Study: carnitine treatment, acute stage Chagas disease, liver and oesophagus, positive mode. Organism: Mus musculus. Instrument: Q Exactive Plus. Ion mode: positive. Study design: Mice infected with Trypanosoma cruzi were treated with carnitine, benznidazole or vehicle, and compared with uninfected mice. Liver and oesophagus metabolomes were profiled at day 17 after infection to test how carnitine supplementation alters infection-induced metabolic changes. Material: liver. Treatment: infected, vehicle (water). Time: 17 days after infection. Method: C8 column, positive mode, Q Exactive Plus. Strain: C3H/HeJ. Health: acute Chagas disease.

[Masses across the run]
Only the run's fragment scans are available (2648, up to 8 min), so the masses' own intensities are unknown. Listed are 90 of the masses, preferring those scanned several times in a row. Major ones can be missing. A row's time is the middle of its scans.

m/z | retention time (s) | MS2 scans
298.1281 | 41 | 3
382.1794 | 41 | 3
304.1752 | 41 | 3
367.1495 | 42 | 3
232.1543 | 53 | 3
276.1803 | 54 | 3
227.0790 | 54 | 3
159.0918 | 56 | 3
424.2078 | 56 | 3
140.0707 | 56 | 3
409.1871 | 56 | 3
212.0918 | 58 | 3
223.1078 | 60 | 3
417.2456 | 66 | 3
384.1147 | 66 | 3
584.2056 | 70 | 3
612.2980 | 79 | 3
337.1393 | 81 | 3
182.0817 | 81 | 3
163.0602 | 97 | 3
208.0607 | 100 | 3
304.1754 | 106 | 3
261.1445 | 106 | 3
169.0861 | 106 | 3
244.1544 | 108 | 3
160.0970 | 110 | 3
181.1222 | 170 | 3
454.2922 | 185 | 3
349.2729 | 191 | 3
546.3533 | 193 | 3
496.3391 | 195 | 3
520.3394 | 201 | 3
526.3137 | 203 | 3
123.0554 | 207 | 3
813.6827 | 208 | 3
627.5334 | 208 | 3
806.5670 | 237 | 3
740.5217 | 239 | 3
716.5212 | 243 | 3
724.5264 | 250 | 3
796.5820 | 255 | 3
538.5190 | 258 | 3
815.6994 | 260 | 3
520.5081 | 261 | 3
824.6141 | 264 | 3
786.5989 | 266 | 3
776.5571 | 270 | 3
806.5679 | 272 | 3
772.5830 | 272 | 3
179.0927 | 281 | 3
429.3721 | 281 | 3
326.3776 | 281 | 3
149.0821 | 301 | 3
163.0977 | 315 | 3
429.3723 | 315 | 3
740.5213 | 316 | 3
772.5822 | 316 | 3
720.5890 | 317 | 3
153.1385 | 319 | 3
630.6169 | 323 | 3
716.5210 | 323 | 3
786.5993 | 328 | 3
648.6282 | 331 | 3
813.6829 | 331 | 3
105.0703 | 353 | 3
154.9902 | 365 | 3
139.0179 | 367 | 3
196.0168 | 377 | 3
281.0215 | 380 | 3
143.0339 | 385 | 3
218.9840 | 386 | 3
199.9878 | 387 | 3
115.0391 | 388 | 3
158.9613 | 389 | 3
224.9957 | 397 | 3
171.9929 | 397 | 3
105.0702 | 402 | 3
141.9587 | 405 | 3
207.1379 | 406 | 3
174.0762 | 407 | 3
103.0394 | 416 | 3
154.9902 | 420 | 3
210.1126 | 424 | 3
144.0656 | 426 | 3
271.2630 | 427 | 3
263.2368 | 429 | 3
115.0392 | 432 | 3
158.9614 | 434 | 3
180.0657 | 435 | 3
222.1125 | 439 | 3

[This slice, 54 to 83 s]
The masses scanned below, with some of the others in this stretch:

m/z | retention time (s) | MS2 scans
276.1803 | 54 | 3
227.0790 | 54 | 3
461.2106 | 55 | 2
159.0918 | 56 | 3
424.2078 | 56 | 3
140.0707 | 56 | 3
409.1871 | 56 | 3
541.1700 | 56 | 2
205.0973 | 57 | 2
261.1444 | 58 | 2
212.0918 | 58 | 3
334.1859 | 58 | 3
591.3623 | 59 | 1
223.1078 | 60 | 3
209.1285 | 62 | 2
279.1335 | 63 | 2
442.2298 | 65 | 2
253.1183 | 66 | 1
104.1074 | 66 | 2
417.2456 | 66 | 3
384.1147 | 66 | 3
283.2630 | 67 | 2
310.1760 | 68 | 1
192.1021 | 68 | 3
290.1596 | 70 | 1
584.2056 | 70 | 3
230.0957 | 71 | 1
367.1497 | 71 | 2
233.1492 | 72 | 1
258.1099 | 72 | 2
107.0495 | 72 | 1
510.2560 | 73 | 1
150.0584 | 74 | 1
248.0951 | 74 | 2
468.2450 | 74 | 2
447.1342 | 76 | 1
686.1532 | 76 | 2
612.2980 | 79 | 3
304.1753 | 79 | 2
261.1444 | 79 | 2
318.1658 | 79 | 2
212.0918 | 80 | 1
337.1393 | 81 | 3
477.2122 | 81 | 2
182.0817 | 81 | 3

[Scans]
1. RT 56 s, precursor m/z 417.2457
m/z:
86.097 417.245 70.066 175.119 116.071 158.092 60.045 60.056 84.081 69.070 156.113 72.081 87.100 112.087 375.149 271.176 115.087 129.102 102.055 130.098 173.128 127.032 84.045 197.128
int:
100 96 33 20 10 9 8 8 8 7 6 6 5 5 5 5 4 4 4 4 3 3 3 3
C17H33N6O6+; most likely C17H32N6O6 as [M+H]+. No structure assigned. (p = 0.99). Likely class: Polypeptides.
Assigned peaks:
  417.245 C17H33N6O6+ (precursor)
  271.176 C12H23N4O3+
  175.119 C6H15N4O2+
  158.092 C6H12N3O2+
  156.113 C7H14N3O+
  129.102 C6H13N2O+
  116.071 C5H10NO2+
  115.087 C5H11N2O+
  112.087 C5H10N3+
  102.055 C4H8NO2+
  86.097 C5H12N+
  84.081 C5H10N+
  72.081 C4H10N+
  70.066 C4H8N+
  69.070 C5H9+
  60.045 C2H6NO+

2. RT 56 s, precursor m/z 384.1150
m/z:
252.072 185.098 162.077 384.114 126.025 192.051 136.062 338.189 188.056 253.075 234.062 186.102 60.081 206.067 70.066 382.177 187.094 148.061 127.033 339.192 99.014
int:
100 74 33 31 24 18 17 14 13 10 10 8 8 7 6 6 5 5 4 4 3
[M+H]+ of C14H17N5O8, probably S-N6-succinyladenosine, O=C(O)CC(Nc1ncnc2c1ncn2C1OC(CO)C(O)C1O)C(=O)O. (p = 0.75). Likely class: Purine nucleosides.
Candidates for C14H17N5O8 [M+H]+, with the chance of each:
  S-N6-succinyladenosine, O=C(O)CC(Nc1ncnc2c1ncn2C1OC(CO)C(O)C1O)C(=O)O, p=0.75
  not listed, p=0.25
Assigned peaks:
  384.114 C14H18N5O8+ (precursor)
  70.066 C4H8N+
  60.081 C3H10N+

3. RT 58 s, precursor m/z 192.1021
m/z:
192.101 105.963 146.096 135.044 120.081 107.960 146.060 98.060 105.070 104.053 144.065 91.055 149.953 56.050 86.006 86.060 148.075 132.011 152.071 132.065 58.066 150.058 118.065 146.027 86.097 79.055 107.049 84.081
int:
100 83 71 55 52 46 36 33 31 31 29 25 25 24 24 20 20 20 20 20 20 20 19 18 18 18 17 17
Ion formula probably C11H14NO2+. (p = 0.80).
Assigned peaks:
  192.101 C11H14NO2+ (precursor)
  152.071 C8H10NO2+
  148.075 C9H10NO+
  146.096 C10H12N+
  146.060 C9H8NO+
  135.044 C8H7O2+
  120.081 C8H10N+
  118.065 C8H8N+
  107.049 C7H7O+
  105.070 C8H9+
  98.060 C5H8NO+
  91.055 C7H7+
  86.060 C4H8NO+
  84.081 C5H10N+
  79.055 C6H7+
  58.066 C3H8N+
  56.050 C3H6N+

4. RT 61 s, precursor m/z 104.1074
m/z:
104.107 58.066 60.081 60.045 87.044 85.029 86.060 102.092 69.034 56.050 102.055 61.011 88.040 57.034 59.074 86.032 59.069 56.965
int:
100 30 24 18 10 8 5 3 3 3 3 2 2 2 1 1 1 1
Ion formula probably C5H14NO+. Possibly formed in the source. (p = 0.83).
Assigned peaks:
  104.107 C5H14NO+ (precursor)
  60.081 C3H10N+
  60.045 C2H6NO+
  58.066 C3H8N+
  57.034 C3H5O+
  56.050 C3H6N+

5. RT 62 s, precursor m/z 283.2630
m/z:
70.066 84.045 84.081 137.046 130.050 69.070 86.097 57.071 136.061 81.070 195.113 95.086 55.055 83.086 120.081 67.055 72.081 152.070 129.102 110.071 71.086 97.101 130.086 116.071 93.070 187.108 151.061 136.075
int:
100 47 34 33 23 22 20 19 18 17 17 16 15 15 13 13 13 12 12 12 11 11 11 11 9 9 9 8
Low-mass fragments fit 97.101 C7H13+, 95.086 C7H11+, 83.086 C6H11+, 81.070 C6H9+, 72.081 C4H10N+, 71.086 C5H11+, 70.066 C4H8N+, 69.070 C5H9+, 67.055 C5H7+, 57.071 C4H9+, 55.055 C4H7+. Commonly read as 70.066 (proline immonium), though other structures fit.

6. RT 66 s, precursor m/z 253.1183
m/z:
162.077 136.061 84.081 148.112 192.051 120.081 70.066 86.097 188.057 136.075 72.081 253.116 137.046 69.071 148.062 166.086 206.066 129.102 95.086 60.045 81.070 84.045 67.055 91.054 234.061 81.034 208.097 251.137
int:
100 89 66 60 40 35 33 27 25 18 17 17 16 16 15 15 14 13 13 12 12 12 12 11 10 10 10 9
[M+H]+ of C12H16N2O4; a weak lead is Ser-phe, NC(CO)C(=O)NC(Cc1ccccc1)C(=O)O or something close to it. (p = 0.55). Likely class: Carboxylic acids and derivatives.
Assigned peaks:
  253.116 C12H17N2O4+ (precursor)
  208.097 C11H14NO3+
  166.086 C9H12NO2+
  162.077 C6H12NO4+
  148.112 C10H14N+
  136.075 C8H10NO+
  136.061 C4H10NO4+
  129.102 C6H13N2O+
  120.081 C8H10N+
  95.086 C7H11+
  91.054 C7H7+
  86.097 C5H12N+
  84.081 C5H10N+
  84.045 C4H6NO+
  81.070 C6H9+
  81.034 C5H5O+
  72.081 C4H10N+
  70.066 C4H8N+
  69.071 C5H9+
  67.055 C5H7+
  60.045 C2H6NO+

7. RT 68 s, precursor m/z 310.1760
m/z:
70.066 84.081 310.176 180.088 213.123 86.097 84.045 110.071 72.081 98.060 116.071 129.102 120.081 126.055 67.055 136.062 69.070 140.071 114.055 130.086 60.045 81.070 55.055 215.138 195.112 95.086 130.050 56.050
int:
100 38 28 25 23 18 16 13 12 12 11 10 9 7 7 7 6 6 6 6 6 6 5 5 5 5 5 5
Likely Pro-Pro-Pro, O=C(O)C1CCCN1C(=O)C1CCCN1C(=O)C1CCCN1 or a close isomer (C15H23N3O4, [M+H]+). (p = 0.70). Likely class: Polypeptides.
Assigned peaks:
  310.176 C15H24N3O4+ (precursor)
  213.123 C10H17N2O3+
  195.112 C10H15N2O2+
  140.071 C7H10NO2+
  136.062 C4H10NO4+
  130.086 C6H12NO2+
  130.050 C5H8NO3+
  129.102 C6H13N2O+
  126.055 C6H8NO2+
  120.081 C8H10N+
  116.071 C5H10NO2+
  114.055 C5H8NO2+
  110.071 C5H8N3+
  98.060 C5H8NO+
  95.086 C7H11+
  86.097 C5H12N+
  84.081 C5H10N+
  84.045 C4H6NO+
  81.070 C6H9+
  72.081 C4H10N+
  70.066 C4H8N+
  69.070 C5H9+
  67.055 C5H7+
  60.045 C2H6NO+
  56.050 C3H6N+
  55.055 C4H7+

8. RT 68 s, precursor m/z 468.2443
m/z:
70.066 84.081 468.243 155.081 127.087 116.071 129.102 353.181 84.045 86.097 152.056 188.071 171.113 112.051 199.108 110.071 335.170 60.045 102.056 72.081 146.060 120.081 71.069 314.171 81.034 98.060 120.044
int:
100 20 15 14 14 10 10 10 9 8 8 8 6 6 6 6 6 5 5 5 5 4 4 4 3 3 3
C21H34N5O7+; most likely C21H33N5O7 as [M+H]+. No structure assigned. (p = 0.94). Likely class: Polypeptides.
Candidates for C21H33N5O7 [M+H]+, with the chance of each:
  CC(O)C(NC(=O)C1CCCN1C(=O)CNC(=O)C1CCCN1)C(=O)N1CCCC1C(=O)O (in silico), p=0.19
  not listed, p=0.81
Assigned peaks:
  468.243 C21H34N5O7+ (precursor)
  353.181 C16H25N4O5+
  199.108 C9H15N2O3+
  188.071 C11H10NO2+
  171.113 C8H15N2O2+
  155.081 C7H11N2O2+
  146.060 C9H8NO+
  129.102 C6H13N2O+
  127.087 C6H11N2O+
  116.071 C5H10NO2+
  112.051 C4H6N3O+
  110.071 C5H8N3+
  102.056 C4H8NO2+
  86.097 C5H12N+
  84.081 C5H10N+
  84.045 C4H6NO+
  72.081 C4H10N+
  70.066 C4H8N+
  60.045 C2H6NO+

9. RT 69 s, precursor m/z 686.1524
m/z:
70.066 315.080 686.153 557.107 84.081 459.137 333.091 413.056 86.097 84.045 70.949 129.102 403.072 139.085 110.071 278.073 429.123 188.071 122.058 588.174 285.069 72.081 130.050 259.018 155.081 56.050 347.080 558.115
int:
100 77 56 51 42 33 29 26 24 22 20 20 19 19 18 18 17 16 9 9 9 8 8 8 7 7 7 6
Low-mass fragments fit 130.050 C5H8NO3+, 110.071 C5H8N3+, 86.097 C5H12N+, 84.081 C5H10N+, 84.045 C4H6NO+, 72.081 C4H10N+, 70.066 C4H8N+, 56.050 C3H6N+. Commonly read as 110.071 (histidine immonium), 86.097 (leucine or isoleucine immonium), 84.081 (lysine or pipecolate immonium), though other structures fit.

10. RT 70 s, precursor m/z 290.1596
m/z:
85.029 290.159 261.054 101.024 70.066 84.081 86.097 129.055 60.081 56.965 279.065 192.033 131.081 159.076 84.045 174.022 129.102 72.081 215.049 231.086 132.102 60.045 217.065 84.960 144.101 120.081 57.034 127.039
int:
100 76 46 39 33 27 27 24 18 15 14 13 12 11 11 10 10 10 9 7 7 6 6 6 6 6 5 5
acylcarnitine; CAR 6:1;O2; C13H23NO6; [M+H]+.
Assigned peaks:
  290.159 C13H24NO6+ (precursor)
  231.086 C10H15O6+
  144.101 C7H14NO2+
  132.102 C6H14NO2+
  129.055 C6H9O3+
  127.039 C6H7O3+
  120.081 C8H10N+
  101.024 C4H5O3+
  86.097 C5H12N+
  85.029 C4H5O2+
  84.081 C5H10N+
  84.045 C4H6NO+
  72.081 C4H10N+
  70.066 C4H8N+
  60.081 C3H10N+
  60.045 C2H6NO+
  57.034 C3H5O+

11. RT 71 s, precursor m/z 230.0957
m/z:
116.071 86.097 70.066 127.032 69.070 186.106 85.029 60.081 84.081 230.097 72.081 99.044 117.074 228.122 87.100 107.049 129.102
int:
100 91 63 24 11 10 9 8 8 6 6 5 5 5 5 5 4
Ion formula probably C9H16N3O2S+. (p = 0.70).
Assigned peaks:
  230.097 C9H16N3O2S+ (precursor)
  186.106 C8H16N3S+
  127.032 C5H7N2S+
  116.071 C5H10NO2+
  107.049 C7H7O+
  99.044 C5H7O2+
  86.097 C5H12N+
  85.029 C4H5O2+
  84.081 C5H10N+
  72.081 C4H10N+
  70.066 C4H8N+
  69.070 C5H9+
  60.081 C3H10N+

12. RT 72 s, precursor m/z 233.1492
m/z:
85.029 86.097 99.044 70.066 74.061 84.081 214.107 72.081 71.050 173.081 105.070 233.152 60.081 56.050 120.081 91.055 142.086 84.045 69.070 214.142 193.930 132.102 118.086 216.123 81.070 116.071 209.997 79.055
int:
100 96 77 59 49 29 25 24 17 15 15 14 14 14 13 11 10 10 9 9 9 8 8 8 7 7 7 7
The ion is C10H21N2O4+. (p = 0.98).
Assigned peaks:
  233.152 C10H21N2O4+ (precursor)
  216.123 C10H18NO4+
  173.081 C8H13O4+
  142.086 C7H12NO2+
  132.102 C6H14NO2+
  120.081 C8H10N+
  118.086 C5H12NO2+
  116.071 C5H10NO2+
  105.070 C8H9+
  99.044 C5H7O2+
  91.055 C7H7+
  86.097 C5H12N+
  85.029 C4H5O2+
  84.081 C5H10N+
  84.045 C4H6NO+
  81.070 C6H9+
  79.055 C6H7+
  74.061 C3H8NO+
  72.081 C4H10N+
  71.050 C4H7O+
  70.066 C4H8N+
  69.070 C5H9+
  60.081 C3H10N+
  56.050 C3H6N+

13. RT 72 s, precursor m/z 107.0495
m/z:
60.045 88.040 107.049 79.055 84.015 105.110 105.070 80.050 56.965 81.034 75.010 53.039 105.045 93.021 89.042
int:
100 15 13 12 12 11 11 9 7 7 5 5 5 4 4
Ion formula probably C7H7O+. Possibly formed in the source. Some main peaks are unassigned, so the spectrum may be mixed.

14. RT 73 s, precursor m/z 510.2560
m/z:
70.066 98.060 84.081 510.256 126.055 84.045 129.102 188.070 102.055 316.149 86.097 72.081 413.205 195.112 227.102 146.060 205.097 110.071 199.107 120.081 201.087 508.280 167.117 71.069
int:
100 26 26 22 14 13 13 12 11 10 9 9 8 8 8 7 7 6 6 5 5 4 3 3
Low-mass fragments fit 120.081 C8H10N+, 110.071 C5H8N3+, 102.055 C4H8NO2+, 98.060 C5H8NO+, 86.097 C5H12N+, 84.081 C5H10N+, 84.045 C4H6NO+, 72.081 C4H10N+, 70.066 C4H8N+. Commonly read as 84.081 (lysine or pipecolate immonium), 70.066 (proline immonium), though other structures fit.

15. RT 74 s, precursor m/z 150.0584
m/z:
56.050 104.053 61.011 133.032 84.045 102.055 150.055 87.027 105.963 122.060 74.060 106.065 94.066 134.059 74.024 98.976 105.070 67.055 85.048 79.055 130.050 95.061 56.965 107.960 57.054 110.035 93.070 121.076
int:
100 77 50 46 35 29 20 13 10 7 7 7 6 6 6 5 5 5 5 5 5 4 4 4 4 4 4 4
C5H11NO2S, [M+H]+: Methionine or an isomer (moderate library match). O=C(O)C(N)CCSC. Class: Carboxylic acids and derivatives.
Assigned peaks:
  133.032 C5H9O2S+
  104.053 C4H10NS+
  102.055 C4H8NO2+
  87.027 C4H7S+
  84.045 C4H6NO+
  74.060 C3H8NO+
  74.024 C2H4NO2+
  61.011 C2H5S+
  56.050 C3H6N+

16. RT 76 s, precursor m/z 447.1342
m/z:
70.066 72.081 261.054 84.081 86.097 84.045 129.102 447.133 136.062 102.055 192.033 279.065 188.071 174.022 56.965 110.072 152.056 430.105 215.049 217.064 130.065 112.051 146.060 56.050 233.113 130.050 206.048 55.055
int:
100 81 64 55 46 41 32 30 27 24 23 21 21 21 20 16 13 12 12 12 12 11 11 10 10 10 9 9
Formula candidates: C20H23N4O6S+ 0.11. Low-mass fragments fit 130.065 C9H8N+, 130.050 C5H8NO3+, 112.051 C4H6N3O+, 110.072 C5H8N3+, 102.055 C4H8NO2+, 86.097 C5H12N+, 84.081 C5H10N+, 84.045 C4H6NO+, 72.081 C4H10N+, 70.066 C4H8N+, 56.050 C3H6N+, 55.055 C4H7+. Commonly read as 110.072 (histidine immonium), 86.097 (leucine or isoleucine immonium), 84.081 (lysine or pipecolate immonium), though other structures fit.

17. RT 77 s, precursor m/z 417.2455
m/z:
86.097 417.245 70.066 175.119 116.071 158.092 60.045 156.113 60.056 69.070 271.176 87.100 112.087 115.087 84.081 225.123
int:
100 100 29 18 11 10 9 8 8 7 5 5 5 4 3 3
C17H33N6O6+; most likely C17H32N6O6 as [M+H]+. No structure assigned. (p = 1.00). Likely class: Polypeptides.
Assigned peaks:
  417.245 C17H33N6O6+ (precursor)
  271.176 C12H23N4O3+
  175.119 C6H15N4O2+
  158.092 C6H12N3O2+
  156.113 C7H14N3O+
  116.071 C5H10NO2+
  112.087 C5H10N3+
  86.097 C5H12N+
  70.066 C4H8N+
  69.070 C5H9+
  60.045 C2H6NO+

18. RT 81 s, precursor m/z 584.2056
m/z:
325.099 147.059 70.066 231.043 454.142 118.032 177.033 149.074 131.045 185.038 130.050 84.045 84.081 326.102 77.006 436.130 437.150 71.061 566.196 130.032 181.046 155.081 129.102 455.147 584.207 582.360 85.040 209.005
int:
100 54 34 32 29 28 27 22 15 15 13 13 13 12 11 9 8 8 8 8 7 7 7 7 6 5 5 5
C21H38N5O10S2+; most likely C21H37N5O10S2 as [M+H]+. No structure assigned. (p = 0.95).
Candidates for C21H37N5O10S2 [M+H]+, with the chance of each:
  CC(C)(CO)C(O)C(=O)NCCC(=O)NCCSSCC(NC(=O)CCC(N)C(=O)O)C(=O)NCC(=O)O (in silico), p=0.23
  not listed, p=0.77
Assigned peaks:
  584.207 C21H38N5O10S2+ (precursor)
  566.196 C21H36N5O9S2+
  325.099 C9H17N4O9+
  185.038 C7H9N2O2S+
  177.033 C5H9N2O3S+
  155.081 C7H11N2O2+
  149.074 C5H13N2OS+
  147.059 C5H11N2OS+
  131.045 C4H7N2O3+
  130.050 C5H8NO3+
  130.032 C5H8NOS+
  129.102 C6H13N2O+
  118.032 C4H8NOS+
  85.040 C3H5N2O+
  84.081 C5H10N+
  84.045 C4H6NO+
  77.006 C2H5OS+
  71.061 C3H7N2+
  70.066 C4H8N+

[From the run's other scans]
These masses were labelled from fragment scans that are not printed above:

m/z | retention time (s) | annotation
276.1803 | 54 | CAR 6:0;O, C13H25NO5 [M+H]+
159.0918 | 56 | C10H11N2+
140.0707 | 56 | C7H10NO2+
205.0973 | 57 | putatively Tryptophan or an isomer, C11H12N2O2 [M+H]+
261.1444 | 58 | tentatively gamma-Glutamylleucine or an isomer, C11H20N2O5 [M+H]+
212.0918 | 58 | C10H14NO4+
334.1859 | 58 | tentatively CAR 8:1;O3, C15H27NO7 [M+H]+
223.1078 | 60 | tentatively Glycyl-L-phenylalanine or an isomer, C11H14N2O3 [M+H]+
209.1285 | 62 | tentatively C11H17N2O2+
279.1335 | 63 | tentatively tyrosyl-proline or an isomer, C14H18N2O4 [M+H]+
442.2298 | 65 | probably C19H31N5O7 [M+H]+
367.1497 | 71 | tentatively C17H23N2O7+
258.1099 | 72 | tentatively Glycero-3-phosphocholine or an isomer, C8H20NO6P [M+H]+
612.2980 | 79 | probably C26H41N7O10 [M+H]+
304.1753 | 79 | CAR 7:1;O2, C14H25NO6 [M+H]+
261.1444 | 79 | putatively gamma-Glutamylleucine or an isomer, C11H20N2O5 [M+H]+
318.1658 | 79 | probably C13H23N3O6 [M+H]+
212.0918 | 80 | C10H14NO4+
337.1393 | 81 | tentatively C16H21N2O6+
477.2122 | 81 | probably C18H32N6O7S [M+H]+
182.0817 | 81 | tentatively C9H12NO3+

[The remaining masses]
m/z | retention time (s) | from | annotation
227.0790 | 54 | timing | probably [M+Na]+ of the molecule that gives 205.0973 (putatively Tryptophan or an isomer)
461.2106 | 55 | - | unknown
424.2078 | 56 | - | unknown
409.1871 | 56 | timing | probably [2M+H]+ of the molecule that gives 205.0973 (putatively Tryptophan or an isomer)
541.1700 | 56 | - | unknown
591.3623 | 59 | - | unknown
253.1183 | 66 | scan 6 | tentatively Ser-phe or an isomer, C12H16N2O4 [M+H]+
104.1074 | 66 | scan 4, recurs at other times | tentatively C5H14NO+ (perhaps background, or a peak's tail)
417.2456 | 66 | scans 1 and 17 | probably C17H32N6O6 [M+H]+
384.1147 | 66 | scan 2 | likely S-N6-succinyladenosine, C14H17N5O8 [M+H]+
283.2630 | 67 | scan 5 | unknown
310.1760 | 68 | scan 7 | likely Pro-Pro-Pro or an isomer, C15H23N3O4 [M+H]+
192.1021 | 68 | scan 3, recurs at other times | tentatively C11H14NO2+ (perhaps background, or a peak's tail)
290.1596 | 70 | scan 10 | CAR 6:1;O2, C13H23NO6 [M+H]+
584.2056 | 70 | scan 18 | probably C21H37N5O10S2 [M+H]+
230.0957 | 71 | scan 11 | tentatively C9H16N3O2S+
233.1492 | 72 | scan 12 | C10H21N2O4+
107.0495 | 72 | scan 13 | tentatively C7H7O+ (the spectrum may be mixed)
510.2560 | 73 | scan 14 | unknown
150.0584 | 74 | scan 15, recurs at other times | tentatively Methionine or an isomer, C5H11NO2S [M+H]+ (perhaps background, or a peak's tail)
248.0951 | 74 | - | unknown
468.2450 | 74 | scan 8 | probably C21H33N5O7 [M+H]+
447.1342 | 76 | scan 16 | unknown
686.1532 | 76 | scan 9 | unknown

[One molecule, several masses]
- At 57 s, 3 masses probably come from one molecule, putatively Tryptophan or an isomer (C11H12N2O2): 205.0973 [M+H]+, 227.0790 [M+Na]+ and 409.1871 [2M+H]+.